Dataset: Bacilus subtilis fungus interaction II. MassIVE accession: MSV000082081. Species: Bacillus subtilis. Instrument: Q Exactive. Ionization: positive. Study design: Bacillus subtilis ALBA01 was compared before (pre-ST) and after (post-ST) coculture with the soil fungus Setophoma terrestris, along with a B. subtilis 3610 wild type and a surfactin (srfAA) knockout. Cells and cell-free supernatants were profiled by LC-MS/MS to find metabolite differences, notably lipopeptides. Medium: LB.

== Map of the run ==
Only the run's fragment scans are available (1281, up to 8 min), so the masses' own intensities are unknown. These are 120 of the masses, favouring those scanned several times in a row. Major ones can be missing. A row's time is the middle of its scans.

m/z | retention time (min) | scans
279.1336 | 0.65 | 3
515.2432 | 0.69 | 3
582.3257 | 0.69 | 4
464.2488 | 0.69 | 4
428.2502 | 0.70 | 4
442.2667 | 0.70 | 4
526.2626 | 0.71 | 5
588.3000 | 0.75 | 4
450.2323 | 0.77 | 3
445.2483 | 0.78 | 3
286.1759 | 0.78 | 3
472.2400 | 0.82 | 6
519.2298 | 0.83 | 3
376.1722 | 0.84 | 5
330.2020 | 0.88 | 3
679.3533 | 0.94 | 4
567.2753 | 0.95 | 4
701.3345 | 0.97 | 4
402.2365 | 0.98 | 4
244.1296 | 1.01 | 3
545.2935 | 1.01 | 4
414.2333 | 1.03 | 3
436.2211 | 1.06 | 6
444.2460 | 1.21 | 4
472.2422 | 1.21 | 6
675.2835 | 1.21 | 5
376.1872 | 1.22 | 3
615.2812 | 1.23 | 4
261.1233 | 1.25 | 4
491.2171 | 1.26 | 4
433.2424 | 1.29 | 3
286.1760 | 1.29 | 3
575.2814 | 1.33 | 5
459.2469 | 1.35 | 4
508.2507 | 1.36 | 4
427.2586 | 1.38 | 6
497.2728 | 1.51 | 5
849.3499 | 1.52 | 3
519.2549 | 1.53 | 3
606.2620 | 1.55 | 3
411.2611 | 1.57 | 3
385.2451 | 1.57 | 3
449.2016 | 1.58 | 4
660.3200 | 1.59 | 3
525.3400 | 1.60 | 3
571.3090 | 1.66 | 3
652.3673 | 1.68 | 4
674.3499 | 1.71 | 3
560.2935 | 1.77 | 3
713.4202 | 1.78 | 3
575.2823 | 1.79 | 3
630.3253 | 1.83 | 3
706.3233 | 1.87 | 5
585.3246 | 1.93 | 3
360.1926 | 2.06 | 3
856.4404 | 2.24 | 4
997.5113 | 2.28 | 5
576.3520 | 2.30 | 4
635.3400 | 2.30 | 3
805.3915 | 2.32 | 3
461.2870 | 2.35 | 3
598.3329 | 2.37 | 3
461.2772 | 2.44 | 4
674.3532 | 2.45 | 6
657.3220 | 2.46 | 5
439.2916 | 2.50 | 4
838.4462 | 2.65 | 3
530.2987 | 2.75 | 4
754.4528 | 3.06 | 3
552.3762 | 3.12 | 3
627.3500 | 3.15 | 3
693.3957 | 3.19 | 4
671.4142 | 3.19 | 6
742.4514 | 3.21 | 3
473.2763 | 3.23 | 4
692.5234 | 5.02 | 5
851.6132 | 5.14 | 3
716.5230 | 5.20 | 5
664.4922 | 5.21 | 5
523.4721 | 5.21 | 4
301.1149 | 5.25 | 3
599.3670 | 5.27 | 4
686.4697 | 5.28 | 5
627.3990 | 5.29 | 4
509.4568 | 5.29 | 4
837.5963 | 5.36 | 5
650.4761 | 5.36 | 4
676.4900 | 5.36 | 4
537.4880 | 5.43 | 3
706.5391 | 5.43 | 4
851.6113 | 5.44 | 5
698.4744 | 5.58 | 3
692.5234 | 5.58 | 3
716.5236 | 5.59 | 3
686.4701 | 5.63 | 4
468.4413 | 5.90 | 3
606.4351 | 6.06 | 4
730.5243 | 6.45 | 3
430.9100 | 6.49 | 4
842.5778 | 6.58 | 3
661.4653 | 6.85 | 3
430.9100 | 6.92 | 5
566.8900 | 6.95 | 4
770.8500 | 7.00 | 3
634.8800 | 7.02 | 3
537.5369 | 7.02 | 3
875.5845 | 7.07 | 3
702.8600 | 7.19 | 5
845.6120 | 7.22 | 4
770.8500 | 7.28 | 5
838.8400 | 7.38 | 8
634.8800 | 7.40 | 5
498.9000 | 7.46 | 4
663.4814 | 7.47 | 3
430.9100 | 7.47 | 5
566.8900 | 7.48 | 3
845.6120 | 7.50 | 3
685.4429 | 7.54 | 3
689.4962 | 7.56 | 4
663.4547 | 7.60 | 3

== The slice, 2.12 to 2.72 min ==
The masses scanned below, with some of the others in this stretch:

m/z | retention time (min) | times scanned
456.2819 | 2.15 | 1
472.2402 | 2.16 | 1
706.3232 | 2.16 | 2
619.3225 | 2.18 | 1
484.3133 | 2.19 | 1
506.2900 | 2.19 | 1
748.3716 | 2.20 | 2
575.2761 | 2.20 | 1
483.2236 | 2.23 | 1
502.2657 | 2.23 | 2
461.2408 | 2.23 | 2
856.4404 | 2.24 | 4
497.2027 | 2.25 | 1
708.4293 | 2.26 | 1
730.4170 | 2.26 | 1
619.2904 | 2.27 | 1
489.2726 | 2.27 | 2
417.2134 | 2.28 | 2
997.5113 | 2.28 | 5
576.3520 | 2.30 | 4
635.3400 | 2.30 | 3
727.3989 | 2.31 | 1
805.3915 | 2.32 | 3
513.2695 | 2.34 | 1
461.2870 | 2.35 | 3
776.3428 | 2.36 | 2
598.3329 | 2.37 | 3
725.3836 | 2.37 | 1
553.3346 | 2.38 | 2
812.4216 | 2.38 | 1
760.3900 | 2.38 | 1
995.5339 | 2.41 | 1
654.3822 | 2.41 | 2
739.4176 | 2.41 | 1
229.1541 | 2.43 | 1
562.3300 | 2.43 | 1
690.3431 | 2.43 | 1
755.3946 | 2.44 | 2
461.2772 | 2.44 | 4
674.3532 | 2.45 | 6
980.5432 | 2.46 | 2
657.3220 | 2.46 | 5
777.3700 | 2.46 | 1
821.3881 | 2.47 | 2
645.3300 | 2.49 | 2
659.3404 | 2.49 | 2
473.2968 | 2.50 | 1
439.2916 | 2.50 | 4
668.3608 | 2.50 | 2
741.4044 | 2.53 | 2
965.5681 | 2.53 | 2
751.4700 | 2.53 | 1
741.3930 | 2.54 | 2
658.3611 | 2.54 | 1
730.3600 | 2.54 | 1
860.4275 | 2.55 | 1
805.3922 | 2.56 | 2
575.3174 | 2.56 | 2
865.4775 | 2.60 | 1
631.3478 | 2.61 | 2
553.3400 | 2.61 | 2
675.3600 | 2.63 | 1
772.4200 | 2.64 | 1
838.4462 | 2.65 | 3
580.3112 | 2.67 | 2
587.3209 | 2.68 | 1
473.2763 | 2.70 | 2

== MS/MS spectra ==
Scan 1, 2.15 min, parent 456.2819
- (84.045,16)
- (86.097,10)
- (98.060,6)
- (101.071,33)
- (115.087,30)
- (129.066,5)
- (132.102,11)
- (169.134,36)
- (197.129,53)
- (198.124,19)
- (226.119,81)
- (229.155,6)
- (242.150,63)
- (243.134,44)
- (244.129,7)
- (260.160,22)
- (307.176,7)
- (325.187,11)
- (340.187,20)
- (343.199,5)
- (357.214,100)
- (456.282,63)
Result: Ion C21H38N5O6+, likely [M+H]+ of C21H37N5O6; structure open.
Ranked candidates for C21H37N5O6 [M+H]+: CC(C)CC(NC(=O)C(CCC(N)=O)NC(=O)C1CCCN1C(=O)C(N)C(C)C)C(=O)O (in silico), p=15%; CCC(C)C(NC(=O)C(CCC(N)=O)NC(=O)C1CCCN1C(=O)C(N)C(C)C)C(=O)O (in silico), p=5%; none of these, p=80%
Assigned peaks: 84.045 C4H6NO+; 86.097 C5H12N+; 98.060 C5H8NO+; 101.071 C4H9N2O+; 115.087 C5H11N2O+; 129.066 C5H9N2O2+; 132.102 C6H14NO2+; 169.134 C9H17N2O+; 197.129 C10H17N2O2+; 198.124 C9H16N3O2+; 226.119 C10H16N3O3+; 229.155 C11H21N2O3+; 242.150 C11H20N3O3+; 243.134 C11H19N2O4+; 244.129 C10H18N3O4+; 260.160 C11H22N3O4+; 307.176 C15H23N4O3+; 325.187 C15H25N4O4+; 340.187 C16H26N3O5+; 343.199 C15H27N4O5+; 357.214 C16H29N4O5+ loss of C5H9NO; 456.282 C21H38N5O6+ (precursor)

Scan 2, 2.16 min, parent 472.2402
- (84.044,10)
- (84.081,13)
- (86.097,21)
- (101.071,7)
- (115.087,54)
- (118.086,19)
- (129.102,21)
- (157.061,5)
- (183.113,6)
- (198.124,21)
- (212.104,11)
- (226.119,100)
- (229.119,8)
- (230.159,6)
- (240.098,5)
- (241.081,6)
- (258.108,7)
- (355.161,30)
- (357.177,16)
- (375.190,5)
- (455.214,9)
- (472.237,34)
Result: Ion C20H34N5O8+, likely [M+H]+ of C20H33N5O8; structure open. Class: Carboxylic acids and derivatives.
Ranked candidates for C20H33N5O8 [M+H]+: CC(C)C(NC(=O)C(CCC(=O)O)NC(=O)C(CCC(N)=O)NC(=O)C1CCCN1)C(=O)O (in silico), p=17%; none of these, p=83%
Assigned peaks: 84.044 C4H6NO+; 84.081 C5H10N+; 86.097 C5H12N+; 101.071 C4H9N2O+; 115.087 C5H11N2O+; 118.086 C5H12NO2+; 129.102 C6H13N2O+; 157.061 C6H9N2O3+; 183.113 C9H15N2O2+; 198.124 C9H16N3O2+; 212.104 C9H14N3O3+; 226.119 C10H16N3O3+; 229.119 C10H17N2O4+; 240.098 C10H14N3O4+; 258.108 C10H16N3O5+; 355.161 C15H23N4O6+; 357.177 C15H25N4O6+; 455.214 C20H31N4O8+ loss of NH3; 472.237 C20H34N5O8+ (precursor)

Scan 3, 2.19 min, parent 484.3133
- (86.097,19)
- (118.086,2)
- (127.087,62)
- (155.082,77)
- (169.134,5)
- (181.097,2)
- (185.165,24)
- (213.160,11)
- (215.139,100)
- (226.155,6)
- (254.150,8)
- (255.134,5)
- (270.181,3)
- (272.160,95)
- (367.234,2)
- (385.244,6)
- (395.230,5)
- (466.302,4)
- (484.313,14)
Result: Ion C23H42N5O6+, likely [M+H]+ of C23H41N5O6; structure open. Class: Polypeptides.
Ranked candidates for C23H41N5O6 [M+H]+: CC(C)CC(NC(=O)C(N)C(C)C)C(=O)NCC(=O)N1CCCC1C(=O)NC(C(=O)O)C(C)C, p=47%; CCC(C)C(NC(=O)C(N)C(C)C)C(=O)NCC(=O)N1CCCC1C(=O)NC(C(=O)O)C(C)C (in silico), p=4%; CCC(C)C(N)C(=O)NC(C(=O)NCC(=O)N1CCCC1C(=O)NC(C(=O)O)C(C)C)C(C)C (in silico), p=4%; none of these, p=45%
Assigned peaks: 86.097 C5H12N+; 127.087 C6H11N2O+; 155.082 C7H11N2O2+; 169.134 C9H17N2O+; 185.165 C10H21N2O+; 213.160 C11H21N2O2+; 215.139 C10H19N2O3+; 226.155 C11H20N3O2+; 254.150 C12H20N3O3+; 255.134 C12H19N2O4+; 272.160 C12H22N3O4+; 385.244 C18H33N4O5+ loss of C5H9NO; 395.230 C19H31N4O5+ loss of C4H11NO; 466.302 C23H40N5O5+ loss of H2O; 484.313 C23H42N5O6+ (precursor)

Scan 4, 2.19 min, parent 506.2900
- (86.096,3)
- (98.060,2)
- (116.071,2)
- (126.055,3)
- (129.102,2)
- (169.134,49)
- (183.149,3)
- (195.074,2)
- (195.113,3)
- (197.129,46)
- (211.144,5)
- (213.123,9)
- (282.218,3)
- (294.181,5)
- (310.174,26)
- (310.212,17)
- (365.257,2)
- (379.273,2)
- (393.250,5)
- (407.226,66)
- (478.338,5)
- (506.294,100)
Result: Fragments with one fitting formula: 169.134 C9H17N2O+, 86.096 C5H12N+.

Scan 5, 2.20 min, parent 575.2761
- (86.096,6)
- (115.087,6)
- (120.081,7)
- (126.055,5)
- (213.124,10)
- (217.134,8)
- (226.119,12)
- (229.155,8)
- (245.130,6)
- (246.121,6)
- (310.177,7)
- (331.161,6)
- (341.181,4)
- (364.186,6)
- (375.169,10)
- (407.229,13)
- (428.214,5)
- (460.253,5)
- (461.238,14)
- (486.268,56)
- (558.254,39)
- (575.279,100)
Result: Fragments with one fitting formula: 120.081 C8H10N+, 115.087 C5H11N2O+, 86.096 C5H12N+.

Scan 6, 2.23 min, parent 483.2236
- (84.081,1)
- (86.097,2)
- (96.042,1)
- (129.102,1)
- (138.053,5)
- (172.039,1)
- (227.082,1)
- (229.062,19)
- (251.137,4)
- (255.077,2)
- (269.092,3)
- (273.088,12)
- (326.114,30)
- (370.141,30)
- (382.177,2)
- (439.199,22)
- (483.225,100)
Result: Ion C20H36N4NaO6S+, likely [M+Na]+ of C20H36N4O6S; structure open. Class: Carboxylic acids and derivatives.
Ranked candidates for C20H36N4O6S [M+Na]+: CSCCC(NC(=O)C(N)C(C)O)C(=O)N1CCCC1C(=O)NC(CC(C)C)C(=O)O (in silico), p=6%; CCC(C)C(NC(=O)C1CCCN1C(=O)C(CCSC)NC(=O)C(N)C(C)O)C(=O)O (in silico), p=5%; none of these, p=89%
Assigned peaks: 86.097 C5H12N+; 138.053 C5H9NNaO2+; 251.137 C11H20N2NaO3+; 326.114 C12H21N3NaO4S+; 370.141 C14H25N3NaO5S+; 382.177 C16H29N3NaO4S+; 439.199 C18H32N4NaO5S+ loss of C2H4O; 483.225 C20H36N4NaO6S+ (precursor)

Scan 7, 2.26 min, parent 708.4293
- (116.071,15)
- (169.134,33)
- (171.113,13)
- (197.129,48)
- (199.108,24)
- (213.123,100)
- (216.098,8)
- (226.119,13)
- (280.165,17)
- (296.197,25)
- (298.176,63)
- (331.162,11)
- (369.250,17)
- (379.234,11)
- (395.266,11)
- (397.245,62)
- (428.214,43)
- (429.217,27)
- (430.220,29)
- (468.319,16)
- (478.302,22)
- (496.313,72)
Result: Ion C34H58N7O9+, likely [M+H]+ of C34H57N7O9; structure open. Class: Polypeptides.
Ranked candidates for C34H57N7O9 [M+H]+: CC(C)C(NC(=O)C(NC(=O)C1CCCN1C(=O)C(N)C(C)O)C(C)C)C(=O)NC(C(=O)N1CCCC1C(=O)N1CCCC1C(=O)O)C(C)C, p=49%; none of these, p=51%
Assigned peaks: 116.071 C5H10NO2+; 169.134 C9H17N2O+; 171.113 C8H15N2O2+; 197.129 C10H17N2O2+; 199.108 C9H15N2O3+; 213.123 C10H17N2O3+; 216.098 C8H14N3O4+; 226.119 C10H16N3O3+; 280.165 C14H22N3O3+; 296.197 C15H26N3O3+; 298.176 C14H24N3O4+; 331.162 C13H23N4O6+; 395.266 C20H35N4O4+; 428.214 C18H30N5O7+; 496.313 C24H42N5O6+

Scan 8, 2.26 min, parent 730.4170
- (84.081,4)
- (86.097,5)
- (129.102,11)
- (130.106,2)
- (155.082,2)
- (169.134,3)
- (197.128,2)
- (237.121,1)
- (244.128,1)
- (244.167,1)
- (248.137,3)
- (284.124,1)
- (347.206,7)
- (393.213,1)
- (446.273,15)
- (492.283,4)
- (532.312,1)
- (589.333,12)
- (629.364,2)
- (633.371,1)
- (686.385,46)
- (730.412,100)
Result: Fragments with one fitting formula: 169.134 C9H17N2O+, 129.102 C6H13N2O+, 86.097 C5H12N+, 84.081 C5H10N+.

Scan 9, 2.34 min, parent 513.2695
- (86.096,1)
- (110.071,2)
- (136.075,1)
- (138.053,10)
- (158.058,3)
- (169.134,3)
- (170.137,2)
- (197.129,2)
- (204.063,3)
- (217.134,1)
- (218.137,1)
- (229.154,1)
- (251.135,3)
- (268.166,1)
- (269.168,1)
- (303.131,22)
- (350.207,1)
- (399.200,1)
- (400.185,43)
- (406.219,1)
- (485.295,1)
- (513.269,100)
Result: Ion C25H38N4NaO6+, likely [M+Na]+ of C25H38N4O6; structure open.
Ranked candidates for C25H38N4O6 [M+Na]+: tyrosyl-l-valyl-l-prolyl-l-leucine, CC(C)CC(NC(=O)C1CCCN1C(=O)C(NC(=O)C(N)Cc1ccc(O)cc1)C(C)C)C(=O)O, p=20%; CCC(C)C(NC(=O)C1CCCN1C(=O)C(NC(=O)C(N)Cc1ccc(O)cc1)C(C)C)C(=O)O (in silico), p=3%; none of these, p=77%
Assigned peaks: 138.053 C5H9NNaO2+; 158.058 C8H9NNaO+; 169.134 C9H17N2O+; 197.129 C10H17N2O2+; 204.063 C9H11NNaO3+; 251.135 C8H19N4O5+; 400.185 C19H27N3NaO5+; 513.269 C25H38N4NaO6+ (precursor)

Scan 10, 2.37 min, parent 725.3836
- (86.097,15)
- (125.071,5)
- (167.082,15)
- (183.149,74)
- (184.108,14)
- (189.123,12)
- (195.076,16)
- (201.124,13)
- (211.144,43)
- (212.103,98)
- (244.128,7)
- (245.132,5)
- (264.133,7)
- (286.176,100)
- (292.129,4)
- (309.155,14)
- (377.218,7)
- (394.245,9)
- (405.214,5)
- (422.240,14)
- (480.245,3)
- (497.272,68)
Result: Ion C32H53N8O11+, likely [M+H]+ of C32H52N8O11; structure open. Class: Polypeptides.
Assigned peaks: 86.097 C5H12N+; 125.071 C6H9N2O+; 167.082 C8H11N2O2+; 183.149 C10H19N2O+; 184.108 C8H14N3O2+; 189.123 C8H17N2O3+; 195.076 C9H11N2O3+; 201.124 C9H17N2O3+; 211.144 C11H19N2O2+; 212.103 C9H14N3O3+; 286.176 C13H24N3O4+

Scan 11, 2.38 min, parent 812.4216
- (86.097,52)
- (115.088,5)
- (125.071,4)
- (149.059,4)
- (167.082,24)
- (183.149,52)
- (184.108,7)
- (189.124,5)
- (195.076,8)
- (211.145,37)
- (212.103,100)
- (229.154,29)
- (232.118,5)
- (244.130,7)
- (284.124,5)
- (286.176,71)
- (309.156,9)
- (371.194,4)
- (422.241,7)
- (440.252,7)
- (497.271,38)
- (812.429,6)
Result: Fragments with one fitting formula: 167.082 C8H11N2O2+, 86.097 C5H12N+. Possible markers: 86.097 (leucine or isoleucine immonium).

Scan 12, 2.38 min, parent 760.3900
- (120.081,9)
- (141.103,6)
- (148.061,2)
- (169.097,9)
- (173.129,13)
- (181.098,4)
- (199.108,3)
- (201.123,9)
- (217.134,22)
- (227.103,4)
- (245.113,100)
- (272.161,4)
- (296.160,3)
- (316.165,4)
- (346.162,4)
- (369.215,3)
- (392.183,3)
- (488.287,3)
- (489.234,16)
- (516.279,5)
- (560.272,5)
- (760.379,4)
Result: Ion C36H54N7O11+, likely [M+H]+ of C36H53N7O11; structure open. Class: Polypeptides.
Assigned peaks: 120.081 C8H10N+; 141.103 C7H13N2O+; 169.097 C8H13N2O2+; 173.129 C8H17N2O2+; 201.123 C9H17N2O3+; 217.134 C13H17N2O+; 227.103 C10H15N2O4+; 245.113 C10H17N2O5+; 560.272 C27H38N5O8+; 760.379 C36H54N7O11+ (precursor)

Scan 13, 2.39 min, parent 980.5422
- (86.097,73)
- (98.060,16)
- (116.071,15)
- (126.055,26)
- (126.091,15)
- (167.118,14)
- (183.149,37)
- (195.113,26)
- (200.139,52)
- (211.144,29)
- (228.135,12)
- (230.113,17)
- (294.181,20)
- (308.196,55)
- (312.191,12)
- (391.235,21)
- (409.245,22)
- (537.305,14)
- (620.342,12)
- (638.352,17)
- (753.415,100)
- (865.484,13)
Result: Fragments with one fitting formula: 167.118 C9H15N2O+, 126.091 C7H12NO+, 126.055 C6H8NO2+, 116.071 C5H10NO2+, 98.060 C5H8NO+, 86.097 C5H12N+. Possible markers: 86.097 (leucine or isoleucine immonium).

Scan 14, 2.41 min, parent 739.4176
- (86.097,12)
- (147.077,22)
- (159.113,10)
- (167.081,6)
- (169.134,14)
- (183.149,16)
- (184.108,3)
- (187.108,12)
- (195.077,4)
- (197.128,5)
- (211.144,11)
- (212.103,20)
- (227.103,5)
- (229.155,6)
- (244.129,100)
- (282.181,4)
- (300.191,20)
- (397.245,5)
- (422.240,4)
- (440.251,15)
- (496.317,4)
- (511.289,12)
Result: Fragments with one fitting formula: 169.134 C9H17N2O+, 159.113 C7H15N2O2+, 147.077 C5H11N2O3+, 86.097 C5H12N+.

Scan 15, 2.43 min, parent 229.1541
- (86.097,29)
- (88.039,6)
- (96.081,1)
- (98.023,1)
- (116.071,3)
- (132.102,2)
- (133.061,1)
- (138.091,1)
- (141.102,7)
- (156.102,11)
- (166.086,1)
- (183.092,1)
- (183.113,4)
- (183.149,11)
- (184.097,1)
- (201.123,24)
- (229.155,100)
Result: Ion C11H21N2O3+, likely [M+H]+ of C11H20N2O3; structure open. Class: Carboxylic acids and derivatives.
Assigned peaks: 86.097 C5H12N+; 88.039 C3H6NO2+; 98.023 C4H4NO2+; 116.071 C5H10NO2+; 132.102 C6H14NO2+ loss of C5H7NO; 133.061 C4H9N2O3+ loss of C7H12; 141.102 C7H13N2O+ loss of C4H8O2; 156.102 C8H14NO2+ loss of C3H7NO; 183.113 C9H15N2O2+ loss of C2H6O; 183.149 C10H19N2O+ loss of CH2O2; 184.097 C9H14NO3+ loss of C2H7N; 201.123 C9H17N2O3+ loss of C2H4; 229.155 C11H21N2O3+ (precursor)

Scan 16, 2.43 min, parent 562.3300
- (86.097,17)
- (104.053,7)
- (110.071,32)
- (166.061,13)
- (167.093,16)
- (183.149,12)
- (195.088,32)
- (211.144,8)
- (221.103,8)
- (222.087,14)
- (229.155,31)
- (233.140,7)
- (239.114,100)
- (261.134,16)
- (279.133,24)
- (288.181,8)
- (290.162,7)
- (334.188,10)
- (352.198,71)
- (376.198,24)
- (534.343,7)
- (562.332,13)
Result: Fragments with one fitting formula: 167.093 C7H11N4O+, 110.071 C5H8N3+, 86.097 C5H12N+. Possible markers: 110.071 (histidine immonium), 86.097 (leucine or isoleucine immonium).

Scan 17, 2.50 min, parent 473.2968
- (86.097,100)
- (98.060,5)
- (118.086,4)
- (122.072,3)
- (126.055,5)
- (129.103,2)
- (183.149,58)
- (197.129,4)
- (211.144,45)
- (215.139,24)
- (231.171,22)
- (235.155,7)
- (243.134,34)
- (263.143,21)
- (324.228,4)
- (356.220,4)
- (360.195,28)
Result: Ion C22H41N4O7+, likely [M+H]+ of C22H40N4O7; structure open.
Assigned peaks: 86.097 C5H12N+; 98.060 C5H8NO+; 118.086 C5H12NO2+; 126.055 C6H8NO2+; 183.149 C10H19N2O+; 197.129 C10H17N2O2+; 211.144 C11H19N2O2+; 215.139 C10H19N2O3+; 231.171 C11H23N2O3+; 243.134 C11H19N2O4+; 324.228 C17H30N3O3+

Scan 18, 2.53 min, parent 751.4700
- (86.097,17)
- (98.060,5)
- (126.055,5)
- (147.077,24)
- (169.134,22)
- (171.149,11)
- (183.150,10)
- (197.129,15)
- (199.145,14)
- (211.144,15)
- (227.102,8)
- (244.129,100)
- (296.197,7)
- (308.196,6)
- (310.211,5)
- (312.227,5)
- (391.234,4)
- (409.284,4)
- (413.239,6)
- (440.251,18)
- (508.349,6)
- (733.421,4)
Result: Ion C36H63N8O9+, likely [M+H]+ of C36H62N8O9; structure open. Class: Carboxylic acids and derivatives.
Assigned peaks: 86.097 C5H12N+; 98.060 C5H8NO+; 126.055 C6H8NO2+; 147.077 C5H11N2O3+; 169.134 C9H17N2O+; 171.149 C9H19N2O+; 183.150 C10H19N2O+; 197.129 C10H17N2O2+; 199.145 C10H19N2O2+; 211.144 C11H19N2O2+; 227.102 C10H15N2O4+; 244.129 C10H18N3O4+; 296.197 C15H26N3O3+; 308.196 C16H26N3O3+; 440.251 C20H34N5O6+

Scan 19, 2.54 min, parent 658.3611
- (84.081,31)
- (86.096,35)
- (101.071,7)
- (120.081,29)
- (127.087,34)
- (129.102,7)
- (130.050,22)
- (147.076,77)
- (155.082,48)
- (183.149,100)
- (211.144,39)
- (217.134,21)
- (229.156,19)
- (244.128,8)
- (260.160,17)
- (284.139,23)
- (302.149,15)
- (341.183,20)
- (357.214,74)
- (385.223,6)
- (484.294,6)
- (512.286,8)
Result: Fragments with one fitting formula: 155.082 C7H11N2O2+, 147.076 C5H11N2O3+, 130.050 C5H8NO3+, 129.102 C6H13N2O+, 127.087 C6H11N2O+, 120.081 C8H10N+, 101.071 C4H9N2O+, 86.096 C5H12N+, 84.081 C5H10N+. Possible markers: 120.081 (phenylalanine immonium), 86.096 (leucine or isoleucine immonium), 84.081 (lysine or pipecolate immonium).

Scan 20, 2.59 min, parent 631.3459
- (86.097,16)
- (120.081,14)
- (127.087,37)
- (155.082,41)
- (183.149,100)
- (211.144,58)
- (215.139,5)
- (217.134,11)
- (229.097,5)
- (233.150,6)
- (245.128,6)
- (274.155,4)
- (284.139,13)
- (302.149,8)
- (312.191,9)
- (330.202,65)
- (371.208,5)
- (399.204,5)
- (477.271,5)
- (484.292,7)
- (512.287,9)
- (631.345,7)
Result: Ion C31H47N6O8+, likely [M+H]+ of C31H46N6O8; structure open. Class: Polypeptides.
Assigned peaks: 86.097 C5H12N+; 120.081 C8H10N+; 127.087 C6H11N2O+; 155.082 C7H11N2O2+; 183.149 C10H19N2O+; 211.144 C11H19N2O2+; 215.139 C10H19N2O3+; 217.134 C13H17N2O+; 229.097 C13H13N2O2+; 233.150 C10H21N2O4+; 245.128 C14H17N2O2+; 284.139 C16H18N3O2+; 302.149 C16H20N3O3+; 312.191 C15H26N3O4+; 330.202 C15H28N3O5+; 399.204 C21H27N4O4+; 477.271 C24H37N4O6+; 512.287 C27H38N5O5+; 631.345 C31H47N6O8+ (precursor)

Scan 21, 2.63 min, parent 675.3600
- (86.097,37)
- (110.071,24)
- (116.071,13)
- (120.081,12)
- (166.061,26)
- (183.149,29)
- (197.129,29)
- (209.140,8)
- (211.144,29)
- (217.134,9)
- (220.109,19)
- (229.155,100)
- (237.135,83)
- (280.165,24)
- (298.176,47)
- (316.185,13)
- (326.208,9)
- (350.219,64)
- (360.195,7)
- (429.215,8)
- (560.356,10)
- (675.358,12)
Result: Fragments with one fitting formula: 120.081 C8H10N+, 116.071 C5H10NO2+, 110.071 C5H8N3+, 86.097 C5H12N+. Possible markers: 110.071 (histidine immonium), 86.097 (leucine or isoleucine immonium).

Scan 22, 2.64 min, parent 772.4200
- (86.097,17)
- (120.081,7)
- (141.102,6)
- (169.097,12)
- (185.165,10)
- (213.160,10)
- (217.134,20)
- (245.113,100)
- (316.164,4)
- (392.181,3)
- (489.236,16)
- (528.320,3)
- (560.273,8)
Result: Ion C38H58N7O10+, likely [M+H]+ of C38H57N7O10; structure open.
Assigned peaks: 86.097 C5H12N+; 120.081 C8H10N+; 141.102 C7H13N2O+; 169.097 C8H13N2O2+; 185.165 C10H21N2O+; 213.160 C11H21N2O2+; 217.134 C13H17N2O+; 245.113 C10H17N2O5+; 489.236 C24H33N4O7+; 560.273 C27H38N5O8+

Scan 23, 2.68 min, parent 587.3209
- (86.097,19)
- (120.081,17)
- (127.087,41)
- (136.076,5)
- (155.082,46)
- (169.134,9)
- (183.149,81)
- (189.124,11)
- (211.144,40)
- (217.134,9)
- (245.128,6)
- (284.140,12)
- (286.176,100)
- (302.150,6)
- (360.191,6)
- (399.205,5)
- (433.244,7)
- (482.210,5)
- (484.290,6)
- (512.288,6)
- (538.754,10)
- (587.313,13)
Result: Ion C29H43N6O7+, likely [M+H]+ of C29H42N6O7; structure open.
Ranked candidates for C29H42N6O7 [M+H]+: CC(C)CC(NC(=O)C1CCCN1C(=O)C(Cc1ccccc1)NC(=O)C1CCCN1C(=O)CN)C(=O)NCC(=O)O (in silico), p=13%; CCC(C)C(NC(=O)C1CCCN1C(=O)C(Cc1ccccc1)NC(=O)C1CCCN1C(=O)CN)C(=O)NCC(=O)O (in silico), p=6%; none of these, p=81%
Assigned peaks: 86.097 C5H12N+; 120.081 C8H10N+; 127.087 C6H11N2O+; 136.076 C8H10NO+; 155.082 C7H11N2O2+; 169.134 C9H17N2O+; 183.149 C10H19N2O+; 189.124 C8H17N2O3+; 211.144 C11H19N2O2+; 217.134 C13H17N2O+; 245.128 C14H17N2O2+; 284.140 C16H18N3O2+; 286.176 C13H24N3O4+; 302.150 C16H20N3O3+; 433.244 C22H33N4O5+; 512.288 C27H38N5O5+ loss of C2H5NO2; 587.313 C29H43N6O7+ (precursor)

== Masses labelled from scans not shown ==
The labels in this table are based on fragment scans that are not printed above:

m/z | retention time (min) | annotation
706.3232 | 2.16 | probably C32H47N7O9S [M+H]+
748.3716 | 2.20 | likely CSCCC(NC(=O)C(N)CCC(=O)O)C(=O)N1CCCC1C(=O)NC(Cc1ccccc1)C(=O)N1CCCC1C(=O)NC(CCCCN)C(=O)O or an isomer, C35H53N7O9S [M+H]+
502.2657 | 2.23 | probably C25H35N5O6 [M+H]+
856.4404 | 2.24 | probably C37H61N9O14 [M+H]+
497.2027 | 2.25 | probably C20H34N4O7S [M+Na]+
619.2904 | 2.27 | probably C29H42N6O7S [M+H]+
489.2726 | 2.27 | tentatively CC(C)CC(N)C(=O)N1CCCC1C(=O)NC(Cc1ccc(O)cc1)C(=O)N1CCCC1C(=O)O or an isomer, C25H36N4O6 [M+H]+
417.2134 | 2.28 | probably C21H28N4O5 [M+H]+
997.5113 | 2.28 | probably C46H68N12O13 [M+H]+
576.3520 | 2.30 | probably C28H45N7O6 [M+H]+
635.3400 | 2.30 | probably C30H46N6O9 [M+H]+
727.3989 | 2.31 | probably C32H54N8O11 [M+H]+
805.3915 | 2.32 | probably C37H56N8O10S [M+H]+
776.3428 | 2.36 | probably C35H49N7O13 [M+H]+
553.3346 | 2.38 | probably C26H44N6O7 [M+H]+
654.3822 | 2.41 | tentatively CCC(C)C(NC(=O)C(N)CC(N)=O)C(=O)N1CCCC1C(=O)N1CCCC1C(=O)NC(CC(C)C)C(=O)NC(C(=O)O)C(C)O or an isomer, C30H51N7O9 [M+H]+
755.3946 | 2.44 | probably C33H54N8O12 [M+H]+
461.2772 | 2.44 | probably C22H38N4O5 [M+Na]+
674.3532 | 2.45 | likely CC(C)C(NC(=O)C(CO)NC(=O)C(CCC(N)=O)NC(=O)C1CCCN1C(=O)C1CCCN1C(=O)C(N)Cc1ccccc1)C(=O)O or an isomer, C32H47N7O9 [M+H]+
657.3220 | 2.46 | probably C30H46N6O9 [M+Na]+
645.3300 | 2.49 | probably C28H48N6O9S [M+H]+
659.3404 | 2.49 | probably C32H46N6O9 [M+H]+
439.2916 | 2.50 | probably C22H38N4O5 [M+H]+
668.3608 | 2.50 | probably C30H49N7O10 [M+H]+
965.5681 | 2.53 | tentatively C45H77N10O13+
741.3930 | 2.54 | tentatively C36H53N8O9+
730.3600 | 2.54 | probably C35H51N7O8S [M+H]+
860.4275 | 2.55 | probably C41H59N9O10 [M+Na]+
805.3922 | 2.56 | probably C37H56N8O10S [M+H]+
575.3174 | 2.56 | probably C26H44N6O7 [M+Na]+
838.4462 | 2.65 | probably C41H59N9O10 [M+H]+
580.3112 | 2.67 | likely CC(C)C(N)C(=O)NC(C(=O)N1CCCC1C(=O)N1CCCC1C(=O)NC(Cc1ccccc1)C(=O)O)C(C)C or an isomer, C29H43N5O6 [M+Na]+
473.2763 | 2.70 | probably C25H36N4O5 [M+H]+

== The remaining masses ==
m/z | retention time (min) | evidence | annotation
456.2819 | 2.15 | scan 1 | probably C21H37N5O6 [M+H]+
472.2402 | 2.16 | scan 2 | probably C20H33N5O8 [M+H]+
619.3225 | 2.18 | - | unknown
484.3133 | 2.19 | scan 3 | probably C23H41N5O6 [M+H]+
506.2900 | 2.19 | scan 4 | unknown
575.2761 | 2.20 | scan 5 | unknown
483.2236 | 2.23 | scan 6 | probably C20H36N4O6S [M+Na]+
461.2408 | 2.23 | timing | probably [M+H]+ of the molecule that gives 483.2236 (C20H36N4O6S)
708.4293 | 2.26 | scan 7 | probably C34H57N7O9 [M+H]+
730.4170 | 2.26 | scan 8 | unknown
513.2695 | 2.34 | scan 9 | probably C25H38N4O6 [M+Na]+
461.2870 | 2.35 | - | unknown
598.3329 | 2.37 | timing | probably [M+Na]+ of the molecule that gives 576.3520 (C28H45N7O6)
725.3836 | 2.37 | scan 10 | probably C32H52N8O11 [M+H]+
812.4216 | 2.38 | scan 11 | unknown
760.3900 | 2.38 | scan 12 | probably C36H53N7O11 [M+H]+
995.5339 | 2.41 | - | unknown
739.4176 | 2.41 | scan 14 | unknown
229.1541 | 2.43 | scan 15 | probably C11H20N2O3 [M+H]+
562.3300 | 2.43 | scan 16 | unknown
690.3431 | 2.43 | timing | probably [M+Na]+ of the molecule that gives 668.3608 (C30H49N7O10)
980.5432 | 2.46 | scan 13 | unknown
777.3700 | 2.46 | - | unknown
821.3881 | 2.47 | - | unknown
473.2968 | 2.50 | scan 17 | probably C22H40N4O7 [M+H]+
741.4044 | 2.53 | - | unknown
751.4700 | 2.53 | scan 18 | probably C36H62N8O9 [M+H]+
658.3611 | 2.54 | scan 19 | unknown
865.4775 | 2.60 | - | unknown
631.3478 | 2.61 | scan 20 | probably C31H46N6O8 [M+H]+
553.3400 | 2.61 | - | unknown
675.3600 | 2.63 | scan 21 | unknown
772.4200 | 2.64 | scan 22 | probably C38H57N7O10 [M+H]+
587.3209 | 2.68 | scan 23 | probably C29H42N6O7 [M+H]+

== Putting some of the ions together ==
- At 2.23 min, 2 masses probably come from one molecule, C20H36N4O6S: 483.2236 [M+Na]+ and 461.2408 [M+H]+.
- At 2.30 min, 2 masses probably come from one molecule, C28H45N7O6: 576.3520 [M+H]+ and 598.3329 [M+Na]+.
- At 2.50 min, 2 masses probably come from one molecule, C30H49N7O10: 668.3608 [M+H]+ and 690.3431 [M+Na]+.